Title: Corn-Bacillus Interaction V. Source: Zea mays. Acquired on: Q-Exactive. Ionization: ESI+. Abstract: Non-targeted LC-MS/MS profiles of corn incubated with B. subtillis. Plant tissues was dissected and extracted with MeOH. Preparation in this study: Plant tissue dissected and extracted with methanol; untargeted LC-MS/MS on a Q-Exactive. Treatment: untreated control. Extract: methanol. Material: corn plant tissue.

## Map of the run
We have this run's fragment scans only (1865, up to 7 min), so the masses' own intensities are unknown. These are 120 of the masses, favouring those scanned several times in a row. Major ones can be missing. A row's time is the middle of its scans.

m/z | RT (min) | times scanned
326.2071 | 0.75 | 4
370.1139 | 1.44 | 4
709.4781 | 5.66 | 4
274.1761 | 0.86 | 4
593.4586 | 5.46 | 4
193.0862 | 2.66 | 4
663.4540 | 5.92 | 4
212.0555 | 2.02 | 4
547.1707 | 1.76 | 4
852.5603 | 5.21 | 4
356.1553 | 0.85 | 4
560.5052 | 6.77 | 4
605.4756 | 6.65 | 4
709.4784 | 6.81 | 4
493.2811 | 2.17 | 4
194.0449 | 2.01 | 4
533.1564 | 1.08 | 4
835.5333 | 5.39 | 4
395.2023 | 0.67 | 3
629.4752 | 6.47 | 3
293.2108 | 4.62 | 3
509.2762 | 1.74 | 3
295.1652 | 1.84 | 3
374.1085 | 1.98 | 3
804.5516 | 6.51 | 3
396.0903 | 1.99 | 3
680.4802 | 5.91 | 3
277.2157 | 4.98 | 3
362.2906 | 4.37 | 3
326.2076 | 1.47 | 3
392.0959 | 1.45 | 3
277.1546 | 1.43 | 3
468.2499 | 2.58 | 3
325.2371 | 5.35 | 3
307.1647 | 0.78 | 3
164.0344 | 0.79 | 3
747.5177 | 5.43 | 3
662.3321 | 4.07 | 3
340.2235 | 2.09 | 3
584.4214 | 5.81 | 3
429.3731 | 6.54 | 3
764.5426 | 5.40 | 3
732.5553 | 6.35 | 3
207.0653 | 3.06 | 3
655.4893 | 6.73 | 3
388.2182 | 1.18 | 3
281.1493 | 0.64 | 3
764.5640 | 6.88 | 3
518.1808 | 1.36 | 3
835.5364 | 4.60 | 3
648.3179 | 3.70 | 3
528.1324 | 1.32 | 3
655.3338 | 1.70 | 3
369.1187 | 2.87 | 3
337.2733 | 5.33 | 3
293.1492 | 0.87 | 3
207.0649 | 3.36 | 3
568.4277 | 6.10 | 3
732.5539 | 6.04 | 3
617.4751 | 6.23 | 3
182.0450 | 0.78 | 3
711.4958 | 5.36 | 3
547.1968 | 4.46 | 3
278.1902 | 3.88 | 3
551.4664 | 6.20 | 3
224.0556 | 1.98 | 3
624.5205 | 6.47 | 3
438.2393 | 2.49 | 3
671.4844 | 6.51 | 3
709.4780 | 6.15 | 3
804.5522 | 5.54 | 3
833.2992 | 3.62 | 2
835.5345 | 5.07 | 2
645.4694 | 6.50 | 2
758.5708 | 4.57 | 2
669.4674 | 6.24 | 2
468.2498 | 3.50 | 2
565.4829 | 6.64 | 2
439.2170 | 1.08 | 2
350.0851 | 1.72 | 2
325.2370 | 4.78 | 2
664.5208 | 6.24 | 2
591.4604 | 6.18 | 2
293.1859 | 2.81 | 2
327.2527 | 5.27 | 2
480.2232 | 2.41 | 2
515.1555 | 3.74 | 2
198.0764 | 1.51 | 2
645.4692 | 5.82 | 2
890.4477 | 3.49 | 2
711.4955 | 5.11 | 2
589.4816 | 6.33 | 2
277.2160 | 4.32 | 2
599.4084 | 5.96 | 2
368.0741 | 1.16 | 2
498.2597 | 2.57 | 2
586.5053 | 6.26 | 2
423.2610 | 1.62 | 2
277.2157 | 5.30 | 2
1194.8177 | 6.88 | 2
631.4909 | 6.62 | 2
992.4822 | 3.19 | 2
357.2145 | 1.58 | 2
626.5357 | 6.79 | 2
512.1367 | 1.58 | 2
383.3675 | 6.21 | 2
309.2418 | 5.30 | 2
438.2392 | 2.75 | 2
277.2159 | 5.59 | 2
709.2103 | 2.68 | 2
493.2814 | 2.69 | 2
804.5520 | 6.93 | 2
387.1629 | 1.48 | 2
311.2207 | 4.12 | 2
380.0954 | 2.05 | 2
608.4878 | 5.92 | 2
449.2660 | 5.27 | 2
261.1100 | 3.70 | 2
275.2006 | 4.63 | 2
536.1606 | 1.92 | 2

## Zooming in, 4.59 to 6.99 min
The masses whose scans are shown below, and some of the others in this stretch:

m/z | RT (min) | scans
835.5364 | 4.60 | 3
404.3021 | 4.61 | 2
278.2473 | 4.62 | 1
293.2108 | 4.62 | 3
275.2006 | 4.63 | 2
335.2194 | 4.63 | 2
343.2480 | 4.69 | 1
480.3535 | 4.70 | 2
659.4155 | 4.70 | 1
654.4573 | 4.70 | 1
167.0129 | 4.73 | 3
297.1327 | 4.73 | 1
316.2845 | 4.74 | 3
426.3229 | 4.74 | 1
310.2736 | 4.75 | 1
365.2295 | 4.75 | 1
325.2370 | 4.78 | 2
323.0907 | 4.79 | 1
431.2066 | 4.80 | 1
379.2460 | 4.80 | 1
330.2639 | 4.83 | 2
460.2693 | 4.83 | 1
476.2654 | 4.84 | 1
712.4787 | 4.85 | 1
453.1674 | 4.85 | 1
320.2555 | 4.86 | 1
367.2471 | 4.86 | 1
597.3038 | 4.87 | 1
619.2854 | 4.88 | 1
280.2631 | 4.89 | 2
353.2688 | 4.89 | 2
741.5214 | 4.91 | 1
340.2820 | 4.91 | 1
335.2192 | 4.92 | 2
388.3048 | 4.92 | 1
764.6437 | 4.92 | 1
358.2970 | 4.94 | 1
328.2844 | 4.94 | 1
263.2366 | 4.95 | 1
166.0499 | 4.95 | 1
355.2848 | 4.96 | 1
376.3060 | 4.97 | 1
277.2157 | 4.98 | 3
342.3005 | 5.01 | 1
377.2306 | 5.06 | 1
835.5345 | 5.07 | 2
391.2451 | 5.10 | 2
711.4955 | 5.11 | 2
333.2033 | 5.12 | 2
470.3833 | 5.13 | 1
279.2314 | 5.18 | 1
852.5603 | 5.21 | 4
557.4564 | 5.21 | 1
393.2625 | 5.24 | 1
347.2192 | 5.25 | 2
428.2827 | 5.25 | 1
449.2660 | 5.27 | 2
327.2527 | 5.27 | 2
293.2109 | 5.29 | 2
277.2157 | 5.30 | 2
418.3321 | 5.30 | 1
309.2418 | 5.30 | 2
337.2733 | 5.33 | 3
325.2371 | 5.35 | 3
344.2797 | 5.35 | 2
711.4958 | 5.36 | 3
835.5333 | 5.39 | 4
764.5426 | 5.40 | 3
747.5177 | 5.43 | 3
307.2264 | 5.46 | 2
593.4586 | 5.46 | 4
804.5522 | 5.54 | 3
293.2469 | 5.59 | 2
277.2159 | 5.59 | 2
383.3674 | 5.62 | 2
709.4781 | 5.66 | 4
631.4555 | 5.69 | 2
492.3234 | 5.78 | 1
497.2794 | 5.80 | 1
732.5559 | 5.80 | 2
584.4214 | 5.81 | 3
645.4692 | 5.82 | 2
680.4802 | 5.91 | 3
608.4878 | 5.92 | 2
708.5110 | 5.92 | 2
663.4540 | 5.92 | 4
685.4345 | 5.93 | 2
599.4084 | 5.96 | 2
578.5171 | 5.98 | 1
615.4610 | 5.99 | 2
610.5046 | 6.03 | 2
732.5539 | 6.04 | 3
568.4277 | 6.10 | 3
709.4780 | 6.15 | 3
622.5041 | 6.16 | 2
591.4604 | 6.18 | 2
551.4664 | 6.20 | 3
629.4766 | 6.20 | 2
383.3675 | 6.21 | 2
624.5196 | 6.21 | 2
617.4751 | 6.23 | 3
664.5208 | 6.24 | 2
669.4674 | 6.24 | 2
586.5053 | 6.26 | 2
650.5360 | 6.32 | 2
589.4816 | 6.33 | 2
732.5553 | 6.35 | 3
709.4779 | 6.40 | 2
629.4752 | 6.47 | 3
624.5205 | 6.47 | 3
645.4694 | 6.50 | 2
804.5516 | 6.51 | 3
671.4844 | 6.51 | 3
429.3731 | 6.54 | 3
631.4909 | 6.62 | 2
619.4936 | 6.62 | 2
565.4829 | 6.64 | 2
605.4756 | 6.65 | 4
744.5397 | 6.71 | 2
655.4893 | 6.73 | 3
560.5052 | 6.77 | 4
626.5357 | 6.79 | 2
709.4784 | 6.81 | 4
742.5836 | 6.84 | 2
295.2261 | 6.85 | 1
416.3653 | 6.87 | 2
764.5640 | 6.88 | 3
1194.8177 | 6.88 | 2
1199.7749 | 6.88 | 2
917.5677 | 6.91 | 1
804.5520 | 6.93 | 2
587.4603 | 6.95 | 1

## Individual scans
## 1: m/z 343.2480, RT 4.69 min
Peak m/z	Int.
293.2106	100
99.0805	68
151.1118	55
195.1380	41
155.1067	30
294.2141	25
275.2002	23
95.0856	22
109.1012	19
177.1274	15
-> Tentatively the lipid FA 18:2;O3 methyl ester (C19H34O5, [M+H]+).
Peak assignments: 95.0856 C7H11+ | 99.0805 C6H11O+ | 109.1012 C8H13+ | 151.1118 C10H15O+ (C9H20O4 lost) | 155.1067 C9H15O2+ (C10H20O3 lost) | 177.1274 C12H17O+ | 195.1380 C12H19O2+ (C7H16O3 lost) | 275.2002 C18H27O2+ | 293.2106 C18H29O3+

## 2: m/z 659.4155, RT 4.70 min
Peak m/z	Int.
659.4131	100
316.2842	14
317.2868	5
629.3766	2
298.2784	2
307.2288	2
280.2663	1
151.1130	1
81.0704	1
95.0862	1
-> Tentative composition C36H60NaO9+. This ion alone may not settle the call.

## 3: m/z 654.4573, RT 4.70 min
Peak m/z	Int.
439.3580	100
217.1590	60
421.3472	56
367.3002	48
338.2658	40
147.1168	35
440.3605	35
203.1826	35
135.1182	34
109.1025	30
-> Composition C36H64NO9+; not identified further. This scan alone may not settle the call. Much of the strong signal is not assigned to this ion.

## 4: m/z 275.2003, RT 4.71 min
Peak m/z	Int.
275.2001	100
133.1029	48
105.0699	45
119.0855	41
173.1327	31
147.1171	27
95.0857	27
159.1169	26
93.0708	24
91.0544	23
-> Likely formula C18H28O3 ([M+H-H2O]+, ion C18H27O2+). This scan alone may not settle the call.
Peak assignments: 91.0544 C7H7+ (C11H20O2 lost) | 93.0708 C7H9+ (C11H18O2 lost) | 95.0857 C7H11+ (C11H16O2 lost) | 105.0699 C8H9+ (C10H18O2 lost) | 119.0855 C9H11+ (C9H16O2 lost) | 147.1171 C11H15+ (C7H12O2 lost) | 159.1169 C12H15+ (C6H12O2 lost) | 173.1327 C13H17+ (C5H10O2 lost) | 275.2001 C18H27O2+ precursor

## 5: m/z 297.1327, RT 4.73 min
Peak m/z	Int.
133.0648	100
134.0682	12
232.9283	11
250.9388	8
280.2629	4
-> Likely formula C15H20O6 ([M+H]+, ion C15H21O6+).
Peak assignments: 133.0648 C9H9O+ (C6H12O5 lost)

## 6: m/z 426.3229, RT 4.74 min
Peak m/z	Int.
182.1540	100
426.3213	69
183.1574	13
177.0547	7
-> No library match. Tentative formulas, best first: C24H44NO5+, score 0.32.

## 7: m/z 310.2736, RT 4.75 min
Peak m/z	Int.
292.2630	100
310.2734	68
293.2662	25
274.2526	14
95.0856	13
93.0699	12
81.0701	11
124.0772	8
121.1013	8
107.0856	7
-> Tentative composition C19H36NO2+. This ion alone may not settle the call.
Peak assignments: 81.0701 C6H9+ | 93.0699 C7H9+ | 95.0856 C7H11+ | 107.0856 C8H11+ | 121.1013 C9H13+ (C10H23NO2 lost) | 274.2526 C19H32N+ (2 H2O lost) | 292.2630 C19H34NO+ (H2O lost) | 310.2734 C19H36NO2+ precursor

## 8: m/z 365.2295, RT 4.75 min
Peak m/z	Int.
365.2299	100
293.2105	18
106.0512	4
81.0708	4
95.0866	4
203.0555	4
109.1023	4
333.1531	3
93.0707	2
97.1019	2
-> Comes out with scan 1, and together they fit one molecule, C19H34O5, as [M+H]+ there and [M+Na]+ here. The ion is then C19H34NaO5+.
Peak assignments: 81.0708 C6H9+ | 93.0707 C7H9+ | 97.1019 C7H13+ | 293.2105 C18H29O3+ | 365.2299 C19H34NaO5+ precursor

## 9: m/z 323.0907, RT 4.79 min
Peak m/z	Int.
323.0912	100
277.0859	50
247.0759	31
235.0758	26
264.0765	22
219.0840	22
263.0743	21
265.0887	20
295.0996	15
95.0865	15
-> Composition C19H15O5+; not identified further. This scan alone may not settle the call.

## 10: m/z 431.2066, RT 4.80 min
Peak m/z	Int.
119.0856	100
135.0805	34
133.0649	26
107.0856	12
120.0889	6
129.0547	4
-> Tentative composition C24H31O7+.
Peak assignments: 107.0856 C8H11+ | 119.0856 C9H11+ | 129.0547 C6H9O3+ | 133.0649 C9H9O+ | 135.0805 C9H11O+

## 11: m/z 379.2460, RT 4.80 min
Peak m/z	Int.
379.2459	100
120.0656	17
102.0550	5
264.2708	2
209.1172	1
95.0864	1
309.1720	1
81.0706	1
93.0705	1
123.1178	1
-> Composition C20H36NaO5+; not identified further. This ion alone may not settle the call.

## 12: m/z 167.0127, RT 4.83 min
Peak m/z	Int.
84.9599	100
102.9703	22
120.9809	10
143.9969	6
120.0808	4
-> Likely calcium adduct ion: CaC5H7N2O2+.

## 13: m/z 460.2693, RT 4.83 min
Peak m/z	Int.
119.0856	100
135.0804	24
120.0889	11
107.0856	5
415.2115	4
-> Likely formula C26H34O6 ([M+NH4]+, ion C26H38NO6+). This scan alone may not settle the call.
Peak assignments: 107.0856 C8H11+ | 119.0856 C9H11+ | 135.0804 C9H11O+ | 415.2115 C24H31O6+ (C2H7N lost)

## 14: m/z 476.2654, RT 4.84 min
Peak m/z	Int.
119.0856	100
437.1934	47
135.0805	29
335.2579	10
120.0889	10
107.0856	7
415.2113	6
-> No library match. No formula scored well. By mass alone: 135.0805 C9H11O+, 119.0856 C9H11+, 107.0856 C8H11+.

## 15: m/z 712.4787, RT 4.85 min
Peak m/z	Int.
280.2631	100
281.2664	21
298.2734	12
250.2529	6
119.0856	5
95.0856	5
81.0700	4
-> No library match. Tentative formulas, best first: C42H66NO8+, score 0.38.

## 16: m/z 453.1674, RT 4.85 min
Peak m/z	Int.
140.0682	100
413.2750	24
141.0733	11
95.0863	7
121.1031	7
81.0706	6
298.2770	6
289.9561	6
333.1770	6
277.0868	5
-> Tentative composition C24H30KO6+. This scan alone may not settle the call.

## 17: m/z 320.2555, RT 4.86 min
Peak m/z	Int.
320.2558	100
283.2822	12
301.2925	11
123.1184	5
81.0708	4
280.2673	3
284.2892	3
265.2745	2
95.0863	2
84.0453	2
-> Tentative composition C18H35NNaO2+. This ion alone may not settle the call.

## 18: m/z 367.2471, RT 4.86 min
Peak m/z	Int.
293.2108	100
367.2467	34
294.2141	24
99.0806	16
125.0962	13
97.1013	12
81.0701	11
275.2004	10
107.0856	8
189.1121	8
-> Composition C21H35O5+; not identified further.
Peak assignments: 81.0701 C6H9+ | 97.1013 C7H13+ | 99.0806 C6H11O+ | 107.0856 C8H11+ | 125.0962 C8H13O+ | 189.1121 C9H17O4+ (C12H18O lost) | 275.2004 C18H27O2+ (C3H8O3 lost) | 293.2108 C18H29O3+ (C3H6O2 lost) | 367.2467 C21H35O5+ precursor

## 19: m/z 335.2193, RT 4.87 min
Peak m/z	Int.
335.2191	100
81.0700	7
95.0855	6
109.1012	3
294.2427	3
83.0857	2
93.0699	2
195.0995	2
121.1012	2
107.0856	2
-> Likely formula C18H32O4 ([M+Na]+, ion C18H32NaO4+).
Peak assignments: 81.0700 C6H9+ | 83.0857 C6H11+ | 93.0699 C7H9+ | 95.0855 C7H11+ | 107.0856 C8H11+ | 109.1012 C8H13+ | 121.1012 C9H13+ | 195.0995 C9H16NaO3+ (C9H16O lost) | 335.2191 C18H32NaO4+ precursor

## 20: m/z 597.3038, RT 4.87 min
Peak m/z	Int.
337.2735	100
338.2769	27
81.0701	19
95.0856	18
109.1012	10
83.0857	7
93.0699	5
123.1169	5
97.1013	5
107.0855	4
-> Tentatively the lipid LPI 18:2 (C27H49O12P, [M+H]+).
Peak assignments: 81.0701 C6H9+ | 83.0857 C6H11+ | 93.0699 C7H9+ | 95.0856 C7H11+ | 97.1013 C7H13+ | 107.0855 C8H11+ | 109.1012 C8H13+ | 123.1169 C9H15+ | 337.2735 C21H37O3+

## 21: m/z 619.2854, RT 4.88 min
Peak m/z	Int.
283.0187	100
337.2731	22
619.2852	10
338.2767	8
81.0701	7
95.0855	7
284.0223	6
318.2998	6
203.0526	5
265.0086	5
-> Comes out with scan 20, and together they fit one molecule, C27H49O12P, as [M+H]+ there and [M+Na]+ here. [M+Na]+ of LPI 18:2, C27H49O12P.
Peak assignments: 81.0701 C6H9+ | 95.0855 C7H11+ | 203.0526 C6H12NaO6+ | 265.0086 C6H11NaO8P+ | 283.0187 C6H13NaO9P+ | 337.2731 C21H37O3+ | 619.2852 C27H49NaO12P+ precursor

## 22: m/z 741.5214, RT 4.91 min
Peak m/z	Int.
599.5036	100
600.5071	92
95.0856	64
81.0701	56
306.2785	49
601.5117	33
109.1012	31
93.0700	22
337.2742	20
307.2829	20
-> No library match. No formula scored well. By mass alone: 109.1012 C8H13+, 95.0856 C7H11+, 93.0700 C7H9+, 81.0701 C6H9+.

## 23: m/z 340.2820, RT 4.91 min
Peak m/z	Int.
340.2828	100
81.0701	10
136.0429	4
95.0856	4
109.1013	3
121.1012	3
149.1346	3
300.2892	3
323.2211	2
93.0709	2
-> Tentative composition C18H39NNaO3+. This scan alone may not settle the call.
Peak assignments: 81.0701 C6H9+ | 93.0709 C7H9+ | 95.0856 C7H11+ | 109.1013 C8H13+ | 121.1012 C9H13+ | 300.2892 C18H38NO2+ (HNaO lost) | 340.2828 C18H39NNaO3+ precursor

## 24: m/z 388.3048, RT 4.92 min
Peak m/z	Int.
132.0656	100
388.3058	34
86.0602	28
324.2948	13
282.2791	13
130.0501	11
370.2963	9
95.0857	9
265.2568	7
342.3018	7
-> Likely formula C21H41NO5 ([M+H]+, ion C21H42NO5+).
Peak assignments: 86.0602 C4H8NO+ | 95.0857 C7H11+ | 130.0501 C5H8NO3+ | 132.0656 C5H10NO3+ | 282.2791 C18H36NO+ (C3H6O4 lost) | 342.3018 C20H40NO3+ (CH2O2 lost) | 370.2963 C21H40NO4+ (H2O lost) | 388.3058 C21H42NO5+ precursor

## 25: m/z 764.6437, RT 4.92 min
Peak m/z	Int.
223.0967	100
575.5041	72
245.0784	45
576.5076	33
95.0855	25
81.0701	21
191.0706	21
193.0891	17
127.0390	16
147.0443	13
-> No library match. No formula scored well. By mass alone: 127.0390 C6H7O3+, 95.0855 C7H11+, 81.0701 C6H9+.

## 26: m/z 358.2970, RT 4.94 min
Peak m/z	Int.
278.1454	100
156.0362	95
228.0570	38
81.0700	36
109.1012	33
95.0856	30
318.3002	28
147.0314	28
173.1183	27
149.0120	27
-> Tentative composition C20H40NO4+. This scan alone may not settle the call.

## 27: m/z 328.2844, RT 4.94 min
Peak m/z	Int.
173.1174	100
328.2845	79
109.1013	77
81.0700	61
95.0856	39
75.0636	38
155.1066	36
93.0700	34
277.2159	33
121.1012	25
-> Composition C19H38NO3+; not identified further. This scan alone may not settle the call.
Peak assignments: 81.0700 C6H9+ | 93.0700 C7H9+ | 95.0856 C7H11+ | 109.1013 C8H13+ | 121.1012 C9H13+ | 155.1066 C9H15O2+ (C10H23NO lost) | 173.1174 C9H17O3+ (C10H21N lost) | 328.2845 C19H38NO3+ precursor

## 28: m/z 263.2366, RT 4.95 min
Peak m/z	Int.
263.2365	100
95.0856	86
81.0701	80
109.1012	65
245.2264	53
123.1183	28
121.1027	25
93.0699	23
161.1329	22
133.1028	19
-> Composition C18H31O+; not identified further. This scan alone may not settle the call.
Peak assignments: 81.0701 C6H9+ (C12H22O lost) | 93.0699 C7H9+ (C11H22O lost) | 95.0856 C7H11+ (C11H20O lost) | 109.1012 C8H13+ (C10H18O lost) | 161.1329 C12H17+ (C6H14O lost) | 245.2264 C18H29+ (H2O lost) | 263.2365 C18H31O+ precursor

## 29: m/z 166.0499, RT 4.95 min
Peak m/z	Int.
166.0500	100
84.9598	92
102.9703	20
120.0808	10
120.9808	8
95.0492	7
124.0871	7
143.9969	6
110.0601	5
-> Likely calcium adduct ion: CaC2H12N3O3+.

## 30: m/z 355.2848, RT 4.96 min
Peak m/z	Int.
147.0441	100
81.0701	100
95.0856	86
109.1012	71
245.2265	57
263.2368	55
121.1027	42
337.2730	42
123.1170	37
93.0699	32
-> Composition C21H39O4+; not identified further. Class: Fatty Acyls.
Peak assignments: 81.0701 C6H9+ | 93.0699 C7H9+ | 95.0856 C7H11+ | 109.1012 C8H13+ | 123.1170 C9H15+ | 245.2265 C18H29+ | 263.2368 C18H31O+ (C3H8O3 lost) | 337.2730 C21H37O3+ (H2O lost)

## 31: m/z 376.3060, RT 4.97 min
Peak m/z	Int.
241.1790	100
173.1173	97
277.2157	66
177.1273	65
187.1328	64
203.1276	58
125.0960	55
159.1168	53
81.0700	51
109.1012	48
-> Likely formula C20H38O5 ([M+NH4]+, ion C20H42NO5+). Class: Fatty Acyls.
Peak assignments: 81.0700 C6H9+ | 109.1012 C8H13+ | 125.0960 C8H13O+ | 159.1168 C12H15+ | 173.1173 C9H17O3+ | 177.1273 C12H17O+ | 187.1328 C10H19O3+ (C10H23NO2 lost) | 203.1276 C10H19O4+ (C10H23NO lost) | 277.2157 C18H29O2+

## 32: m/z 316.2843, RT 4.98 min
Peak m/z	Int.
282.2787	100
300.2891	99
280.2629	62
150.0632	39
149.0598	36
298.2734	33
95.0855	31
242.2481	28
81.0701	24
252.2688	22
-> Composition C18H38NO3+; not identified further.

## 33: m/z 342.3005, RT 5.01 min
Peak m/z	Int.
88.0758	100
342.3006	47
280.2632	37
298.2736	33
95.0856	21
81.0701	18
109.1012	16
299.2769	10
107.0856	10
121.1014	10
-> Composition C20H40NO3+; not identified further.
Peak assignments: 81.0701 C6H9+ | 88.0758 C4H10NO+ | 95.0856 C7H11+ | 107.0856 C8H11+ | 109.1012 C8H13+ | 121.1014 C9H13+ | 280.2632 C18H34NO+ (C2H6O2 lost) | 298.2736 C18H36NO2+ (C2H4O lost) | 342.3006 C20H40NO3+ precursor

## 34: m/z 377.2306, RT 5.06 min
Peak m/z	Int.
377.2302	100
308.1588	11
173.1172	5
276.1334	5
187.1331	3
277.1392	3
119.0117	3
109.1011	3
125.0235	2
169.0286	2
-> Likely formula C20H34O5 ([M+Na]+, ion C20H34NaO5+).
Peak assignments: 109.1011 C8H13+ | 125.0235 C6H5O3+ | 173.1172 C9H17O3+ | 187.1331 C10H19O3+ (C10H15NaO2 lost) | 276.1334 C14H21NaO4+• | 377.2302 C20H34NaO5+ precursor
Possible structures for C20H34O5 [M+Na]+ (probability): alprostadil, CCCCCC(O)C=CC1C(O)CC(=O)C1CCCCCCC(=O)O 21% | other 79%

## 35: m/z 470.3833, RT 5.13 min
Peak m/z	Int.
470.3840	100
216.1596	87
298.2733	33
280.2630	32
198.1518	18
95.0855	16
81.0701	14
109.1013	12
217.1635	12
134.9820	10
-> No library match. Tentative formulas, best first: C27H52NO5+, score 0.68. Under C27H52NO5+: peaks explained: 298.2733 C18H36NO2+, 280.2630 C18H34NO+, 216.1596 C11H22NO3+, 109.1013 C8H13+, 95.0855 C7H11+, 81.0701 C6H9+.

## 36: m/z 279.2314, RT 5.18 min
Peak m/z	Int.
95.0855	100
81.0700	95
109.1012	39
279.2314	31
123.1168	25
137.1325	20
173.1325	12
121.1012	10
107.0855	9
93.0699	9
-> [M+H]+ of FA 18:3, C18H30O2; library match, given at the level the spectrum supports.
Peak assignments: 81.0700 C6H9+ (C12H22O2 lost) | 93.0699 C7H9+ (C11H22O2 lost) | 95.0855 C7H11+ (C11H20O2 lost) | 107.0855 C8H11+ (C10H20O2 lost) | 109.1012 C8H13+ (C10H18O2 lost) | 121.1012 C9H13+ (C9H18O2 lost) | 123.1168 C9H15+ (C9H16O2 lost) | 137.1325 C10H17+ (C8H14O2 lost) | 279.2314 C18H31O2+ precursor

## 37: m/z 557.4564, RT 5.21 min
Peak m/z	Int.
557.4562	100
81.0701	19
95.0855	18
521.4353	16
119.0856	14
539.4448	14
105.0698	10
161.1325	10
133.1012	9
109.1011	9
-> Comes out with scan 36, and the two masses fit one molecule, C18H30O2, as [M+H]+ there and [2M+H]+ here. That would make the ion C36H61O4+.
Peak assignments: 81.0701 C6H9+ | 95.0855 C7H11+ | 105.0698 C8H9+ | 109.1011 C8H13+ | 119.0856 C9H11+ | 133.1012 C10H13+ | 161.1325 C12H17+ | 521.4353 C36H57O2+ (2 H2O lost) | 539.4448 C36H59O3+ (H2O lost) | 557.4562 C36H61O4+ precursor

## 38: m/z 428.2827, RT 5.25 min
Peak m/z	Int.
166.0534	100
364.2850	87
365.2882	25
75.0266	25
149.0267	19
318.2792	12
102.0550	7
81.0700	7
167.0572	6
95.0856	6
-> Likely formula C23H41NO4S ([M+H]+, ion C23H42NO4S+). Class: Carboxylic acids and derivatives.
Peak assignments: 75.0266 C3H7S+ | 81.0700 C6H9+ | 95.0856 C7H11+ | 102.0550 C4H8NO2+ | 149.0267 C5H9O3S+ | 166.0534 C5H12NO3S+ | 318.2792 C21H36NO+ (C2H6O3S lost) | 364.2850 C22H38NO3+ (CH4OS lost)

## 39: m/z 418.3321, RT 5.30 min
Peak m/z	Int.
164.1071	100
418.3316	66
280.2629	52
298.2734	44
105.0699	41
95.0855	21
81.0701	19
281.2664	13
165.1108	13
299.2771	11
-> Composition C26H44NO3+; not identified further.
Peak assignments: 81.0701 C6H9+ | 95.0855 C7H11+ | 105.0699 C8H9+ | 164.1071 C10H14NO+ | 280.2629 C18H34NO+ (C8H10O2 lost) | 298.2734 C18H36NO2+ (C8H8O lost) | 418.3316 C26H44NO3+ precursor

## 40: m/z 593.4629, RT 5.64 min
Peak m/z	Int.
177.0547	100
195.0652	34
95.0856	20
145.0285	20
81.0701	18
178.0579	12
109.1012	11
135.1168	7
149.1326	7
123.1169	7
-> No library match. No formula scored well. By mass alone: 149.1326 C11H17+, 135.1168 C10H15+, 123.1169 C9H15+, 109.1012 C8H13+, 95.0856 C7H11+, 81.0701 C6H9+.

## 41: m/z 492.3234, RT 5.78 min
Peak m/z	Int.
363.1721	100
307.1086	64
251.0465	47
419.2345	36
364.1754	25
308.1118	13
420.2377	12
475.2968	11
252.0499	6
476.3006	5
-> [M+NH4]+ of C28H43O4P; best candidate, uncertain: bis(2,4-ditert-butylphenyl) hydrogen phosphate, CC(C)(C)c1ccc(OP(=O)(O)Oc2ccc(C(C)(C)C)cc2C(C)(C)C)c(C(C)(C)C)c1.
Peak assignments: 251.0465 C12H12O4P+ | 307.1086 C16H20O4P+ (C12H27N lost) | 363.1721 C20H28O4P+ (C8H19N lost) | 419.2345 C24H36O4P+ (C4H11N lost) | 475.2968 C28H44O4P+ (NH3 lost)
Possible structures for C28H43O4P [M+NH4]+ (probability): bis(2,4-ditert-butylphenyl) hydrogen phosphate, CC(C)(C)c1ccc(OP(=O)(O)Oc2ccc(C(C)(C)C)cc2C(C)(C)C)c(C(C)(C)C)c1 64% | bis(2,6-ditert-butylphenyl) hydrogen phosphate, CC(C)(C)c1cccc(C(C)(C)C)c1OP(=O)(O)Oc1c(C(C)(C)C)cccc1C(C)(C)C 4% | bis(3,5-ditert-butylphenyl) hydrogen phosphate, CC(C)(C)c1cc(OP(=O)(O)Oc2cc(C(C)(C)C)cc(C(C)(C)C)c2)cc(C(C)(C)C)c1 3% | other 29%

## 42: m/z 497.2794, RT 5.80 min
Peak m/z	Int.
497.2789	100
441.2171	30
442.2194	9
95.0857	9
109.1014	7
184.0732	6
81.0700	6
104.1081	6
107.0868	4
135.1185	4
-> Comes out with scan 41, and together they fit one molecule, C28H43O4P, as [M+NH4]+ there and [M+Na]+ here. [M+Na]+ of C28H43O4P; best candidate, uncertain: bis(2,4-ditert-butylphenyl) hydrogen phosphate, CC(C)(C)c1ccc(OP(=O)(O)Oc2ccc(C(C)(C)C)cc2C(C)(C)C)c(C(C)(C)C)c1. Class: Organic phosphoric acids and derivatives. This ion alone may not settle the call.
Peak assignments: 81.0700 C6H9+ | 95.0857 C7H11+ | 109.1014 C8H13+ | 441.2171 C24H35NaO4P+ (C4H8 lost) | 497.2789 C28H43NaO4P+ precursor

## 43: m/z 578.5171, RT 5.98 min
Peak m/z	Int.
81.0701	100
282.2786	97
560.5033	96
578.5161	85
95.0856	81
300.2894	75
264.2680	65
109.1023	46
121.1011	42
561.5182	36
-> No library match. Tentative formulas, best first: C36H68NO4+, score 0.80. If right, neutral C36H67NO4, [M+H]+. Under C36H68NO4+: assigned product ions: 560.5033 C36H66NO3+, 300.2894 C18H38NO2+, 282.2786 C18H36NO+, 264.2680 C18H34N+, 121.1011 C9H13+, 95.0856 C7H11+, 81.0701 C6H9+.

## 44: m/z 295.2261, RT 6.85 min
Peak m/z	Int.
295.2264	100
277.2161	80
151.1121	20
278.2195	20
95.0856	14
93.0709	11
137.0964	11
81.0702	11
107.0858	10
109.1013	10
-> Likely formula C18H30O3 ([M+H]+, ion C18H31O3+). This scan alone may not settle the call.
Peak assignments: 81.0702 C6H9+ | 95.0856 C7H11+ | 107.0858 C8H11+ (C10H20O3 lost) | 109.1013 C8H13+ (C10H18O3 lost) | 137.0964 C9H13O+ (C9H18O2 lost) | 151.1121 C10H15O+ (C8H16O2 lost) | 277.2161 C18H29O2+ (H2O lost) | 295.2264 C18H31O3+ precursor

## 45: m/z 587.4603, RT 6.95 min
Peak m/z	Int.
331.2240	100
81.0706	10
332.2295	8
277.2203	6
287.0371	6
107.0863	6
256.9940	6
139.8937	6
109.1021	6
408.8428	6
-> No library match. No formula scored well. By mass alone: 107.0863 C8H11+, 81.0706 C6H9+.

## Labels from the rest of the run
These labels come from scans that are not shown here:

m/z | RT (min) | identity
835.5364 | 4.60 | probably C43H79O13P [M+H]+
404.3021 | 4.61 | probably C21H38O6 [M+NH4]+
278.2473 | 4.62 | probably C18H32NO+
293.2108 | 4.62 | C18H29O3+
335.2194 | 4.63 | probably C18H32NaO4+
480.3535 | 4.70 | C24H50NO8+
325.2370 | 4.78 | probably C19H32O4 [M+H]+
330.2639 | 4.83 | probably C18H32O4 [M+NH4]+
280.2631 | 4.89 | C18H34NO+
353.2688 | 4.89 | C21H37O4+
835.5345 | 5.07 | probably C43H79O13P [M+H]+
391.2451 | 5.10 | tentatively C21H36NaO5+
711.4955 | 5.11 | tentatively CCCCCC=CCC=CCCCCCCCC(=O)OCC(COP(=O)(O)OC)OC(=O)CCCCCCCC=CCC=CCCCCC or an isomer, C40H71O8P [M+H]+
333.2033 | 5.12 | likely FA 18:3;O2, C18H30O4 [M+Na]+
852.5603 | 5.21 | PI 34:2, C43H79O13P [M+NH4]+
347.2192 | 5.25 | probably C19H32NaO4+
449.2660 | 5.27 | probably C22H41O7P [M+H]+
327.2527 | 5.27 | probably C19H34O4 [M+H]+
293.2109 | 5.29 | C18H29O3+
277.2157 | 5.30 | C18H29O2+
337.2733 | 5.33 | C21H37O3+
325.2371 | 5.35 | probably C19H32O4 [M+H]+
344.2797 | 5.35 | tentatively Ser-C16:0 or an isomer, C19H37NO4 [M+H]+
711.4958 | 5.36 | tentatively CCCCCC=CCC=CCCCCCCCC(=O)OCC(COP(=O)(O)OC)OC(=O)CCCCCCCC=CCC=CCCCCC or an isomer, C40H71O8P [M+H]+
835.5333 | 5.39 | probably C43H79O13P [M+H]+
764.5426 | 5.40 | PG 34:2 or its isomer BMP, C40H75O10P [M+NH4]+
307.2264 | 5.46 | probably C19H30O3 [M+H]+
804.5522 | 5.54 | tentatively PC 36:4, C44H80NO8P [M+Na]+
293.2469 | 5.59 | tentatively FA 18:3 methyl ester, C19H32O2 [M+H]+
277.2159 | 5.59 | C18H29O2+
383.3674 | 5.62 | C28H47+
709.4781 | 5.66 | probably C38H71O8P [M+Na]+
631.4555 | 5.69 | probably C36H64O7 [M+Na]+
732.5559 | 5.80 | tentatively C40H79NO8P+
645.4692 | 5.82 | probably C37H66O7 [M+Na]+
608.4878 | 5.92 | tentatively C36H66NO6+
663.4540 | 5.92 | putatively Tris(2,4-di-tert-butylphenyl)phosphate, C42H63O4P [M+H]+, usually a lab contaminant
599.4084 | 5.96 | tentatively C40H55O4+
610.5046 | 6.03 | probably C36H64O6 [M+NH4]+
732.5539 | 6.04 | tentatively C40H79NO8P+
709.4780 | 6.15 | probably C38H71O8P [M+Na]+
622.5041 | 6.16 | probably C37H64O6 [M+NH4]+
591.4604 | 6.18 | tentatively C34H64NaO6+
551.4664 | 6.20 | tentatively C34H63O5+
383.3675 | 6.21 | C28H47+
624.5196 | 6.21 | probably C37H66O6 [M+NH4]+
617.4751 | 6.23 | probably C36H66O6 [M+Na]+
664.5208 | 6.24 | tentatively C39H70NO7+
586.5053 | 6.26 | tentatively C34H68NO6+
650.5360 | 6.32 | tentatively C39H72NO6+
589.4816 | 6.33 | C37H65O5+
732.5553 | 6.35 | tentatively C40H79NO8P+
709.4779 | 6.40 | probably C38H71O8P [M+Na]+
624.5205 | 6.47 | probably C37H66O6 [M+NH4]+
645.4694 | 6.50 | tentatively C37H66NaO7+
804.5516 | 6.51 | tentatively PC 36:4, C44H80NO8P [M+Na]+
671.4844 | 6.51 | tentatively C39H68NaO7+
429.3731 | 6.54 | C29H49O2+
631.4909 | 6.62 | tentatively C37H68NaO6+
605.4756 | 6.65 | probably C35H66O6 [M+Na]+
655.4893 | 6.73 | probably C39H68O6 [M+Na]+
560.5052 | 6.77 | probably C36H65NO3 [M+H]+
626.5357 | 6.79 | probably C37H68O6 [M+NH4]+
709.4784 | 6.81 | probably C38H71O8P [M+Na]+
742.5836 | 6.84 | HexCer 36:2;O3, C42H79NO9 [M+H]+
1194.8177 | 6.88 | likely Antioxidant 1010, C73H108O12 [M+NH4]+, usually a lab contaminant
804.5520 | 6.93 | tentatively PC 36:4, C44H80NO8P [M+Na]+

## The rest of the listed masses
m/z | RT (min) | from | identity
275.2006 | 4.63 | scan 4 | probably C18H28O3 [M+H-H2O]+
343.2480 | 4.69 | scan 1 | tentatively FA 18:2;O3 methyl ester, C19H34O5 [M+H]+
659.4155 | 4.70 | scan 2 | tentatively C36H60NaO9+
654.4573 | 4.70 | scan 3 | probably C36H64NO9+ (the spectrum may be mixed)
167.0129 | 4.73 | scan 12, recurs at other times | probably a calcium adduct ion (perhaps background, or a peak's tail)
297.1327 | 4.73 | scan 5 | probably C15H20O6 [M+H]+
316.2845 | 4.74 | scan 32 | probably C18H38NO3+
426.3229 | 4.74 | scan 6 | unknown
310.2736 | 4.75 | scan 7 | tentatively C19H36NO2+
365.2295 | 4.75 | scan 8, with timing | probably [M+Na]+ of the molecule that gives 343.2480 (tentatively FA 18:2;O3 methyl ester)
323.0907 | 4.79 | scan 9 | probably C19H15O5+
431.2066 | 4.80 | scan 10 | tentatively C24H31O7+
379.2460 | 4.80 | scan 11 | probably C20H36NaO5+
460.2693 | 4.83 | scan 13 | probably C26H34O6 [M+NH4]+
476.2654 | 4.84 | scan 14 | unknown
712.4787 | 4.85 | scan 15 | unknown
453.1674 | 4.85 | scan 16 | tentatively C24H30KO6+
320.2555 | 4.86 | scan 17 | tentatively C18H35NNaO2+
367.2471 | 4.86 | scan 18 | C21H35O5+
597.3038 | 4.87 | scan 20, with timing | probably [M+H]+ of the molecule that gives 619.2854 (LPI 18:2)
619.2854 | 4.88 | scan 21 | LPI 18:2, C27H49O12P [M+Na]+
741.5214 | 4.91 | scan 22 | unknown
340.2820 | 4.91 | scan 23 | tentatively C18H39NNaO3+
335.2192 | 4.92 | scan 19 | probably C18H32O4 [M+Na]+
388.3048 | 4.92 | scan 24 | probably C21H41NO5 [M+H]+
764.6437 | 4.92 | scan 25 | unknown
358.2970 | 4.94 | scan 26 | tentatively C20H40NO4+
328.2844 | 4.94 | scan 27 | probably C19H38NO3+
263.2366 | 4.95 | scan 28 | probably C18H31O+
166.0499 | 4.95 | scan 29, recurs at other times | probably a calcium adduct ion (perhaps background, or a peak's tail)
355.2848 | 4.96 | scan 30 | C21H39O4+
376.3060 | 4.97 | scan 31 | probably C20H38O5 [M+NH4]+
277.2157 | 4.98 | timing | probably [M+H-2H2O]+ of the molecule that gives 335.2192 (C18H32O4)
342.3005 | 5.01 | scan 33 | C20H40NO3+
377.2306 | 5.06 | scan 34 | probably C20H34O5 [M+Na]+
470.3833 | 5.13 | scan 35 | unknown
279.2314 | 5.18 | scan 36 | putatively FA 18:3, C18H30O2 [M+H]+
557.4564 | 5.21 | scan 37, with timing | probably [2M+H]+ of the molecule that gives 279.2314 (putatively FA 18:3)
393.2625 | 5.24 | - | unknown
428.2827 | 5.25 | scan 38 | probably C23H41NO4S [M+H]+
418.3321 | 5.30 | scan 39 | C26H44NO3+
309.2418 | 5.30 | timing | probably [M+H-H2O]+ of the molecule that gives 327.2527 (C19H34O4)
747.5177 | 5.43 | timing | probably [M+H]+ of the molecule that gives 764.5426 (PG 34:2 or its isomer BMP)
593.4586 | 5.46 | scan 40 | unknown
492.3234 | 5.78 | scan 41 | tentatively bis(2,4-ditert-butylphenyl) hydrogen phosphate, C28H43O4P [M+NH4]+, usually a lab contaminant
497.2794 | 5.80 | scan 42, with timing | probably [M+Na]+ of the molecule that gives 492.3234 (C28H43O4P), usually a lab contaminant
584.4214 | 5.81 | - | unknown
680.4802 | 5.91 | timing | probably [M+NH4]+ of the molecule that gives 663.4540 (putatively Tris(2,4-di-tert-butylphenyl)phosphate), usually a lab contaminant
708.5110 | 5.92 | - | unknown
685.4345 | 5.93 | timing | probably [M+Na]+ of the molecule that gives 663.4540 (putatively Tris(2,4-di-tert-butylphenyl)phosphate), usually a lab contaminant
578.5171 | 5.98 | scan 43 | unknown
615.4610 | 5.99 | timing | probably [M+Na]+ of the molecule that gives 610.5046 (C36H64O6)
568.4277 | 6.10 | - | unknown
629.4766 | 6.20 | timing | probably [M+Na]+ of the molecule that gives 624.5196 (C37H66O6)
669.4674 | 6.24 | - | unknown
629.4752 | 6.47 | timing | probably [M+Na]+ of the molecule that gives 624.5205 (C37H66O6)
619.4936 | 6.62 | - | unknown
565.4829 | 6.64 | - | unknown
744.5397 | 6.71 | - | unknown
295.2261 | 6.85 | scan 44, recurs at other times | probably C18H30O3 [M+H]+ (perhaps background, or a peak's tail)
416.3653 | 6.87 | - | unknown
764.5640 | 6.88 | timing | probably [M+Na]+ of the molecule that gives 742.5836 (HexCer 36:2;O3)
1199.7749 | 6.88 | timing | probably [M+Na]+ of the molecule that gives 1194.8177 (likely Antioxidant 1010), usually a lab contaminant
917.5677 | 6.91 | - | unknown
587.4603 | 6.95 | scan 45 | unknown

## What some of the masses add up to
- At 4.69 min, 2 masses probably come from one molecule, tentatively FA 18:2;O3 methyl ester (C19H34O5): 343.2480 [M+H]+ and 365.2295 [M+Na]+.
- At 4.88 min, 2 masses probably come from one molecule, LPI 18:2 (C27H49O12P): 619.2854 [M+Na]+ and 597.3038 [M+H]+.
- At 4.92 min, 2 masses probably come from one molecule, C18H32O4: 335.2192 [M+Na]+ and 277.2157 [M+H-2H2O]+.
- At 5.18 min, 2 masses probably come from one molecule, putatively FA 18:3 (C18H30O2): 279.2314 [M+H]+ and 557.4564 [2M+H]+.
- At 5.27 min, 2 masses probably come from one molecule, C19H34O4: 327.2527 [M+H]+ and 309.2418 [M+H-H2O]+.
- At 5.40 min, 2 masses probably come from one molecule, PG 34:2 or its isomer BMP (C40H75O10P): 764.5426 [M+NH4]+ and 747.5177 [M+H]+.
- At 5.78 min, 2 masses probably come from one molecule, tentatively bis(2,4-ditert-butylphenyl) hydrogen phosphate (C28H43O4P), usually a lab contaminant: 492.3234 [M+NH4]+ and 497.2794 [M+Na]+.
- At 5.92 min, 3 masses probably come from one molecule, putatively Tris(2,4-di-tert-butylphenyl)phosphate (C42H63O4P), usually a lab contaminant: 663.4540 [M+H]+, 685.4345 [M+Na]+ and 680.4802 [M+NH4]+.
- At 6.03 min, 2 masses probably come from one molecule, C36H64O6: 610.5046 [M+NH4]+ and 615.4610 [M+Na]+.
- At 6.21 min, 2 masses probably come from one molecule, C37H66O6: 624.5196 [M+NH4]+ and 629.4766 [M+Na]+.
- At 6.47 min, 2 masses probably come from one molecule, C37H66O6: 624.5205 [M+NH4]+ and 629.4752 [M+Na]+.
- At 6.84 min, 2 masses probably come from one molecule, HexCer 36:2;O3 (C42H79NO9): 742.5836 [M+H]+ and 764.5640 [M+Na]+.
- At 6.88 min, 2 masses probably come from one molecule, likely Antioxidant 1010 (C73H108O12), usually a lab contaminant: 1194.8177 [M+NH4]+ and 1199.7749 [M+Na]+.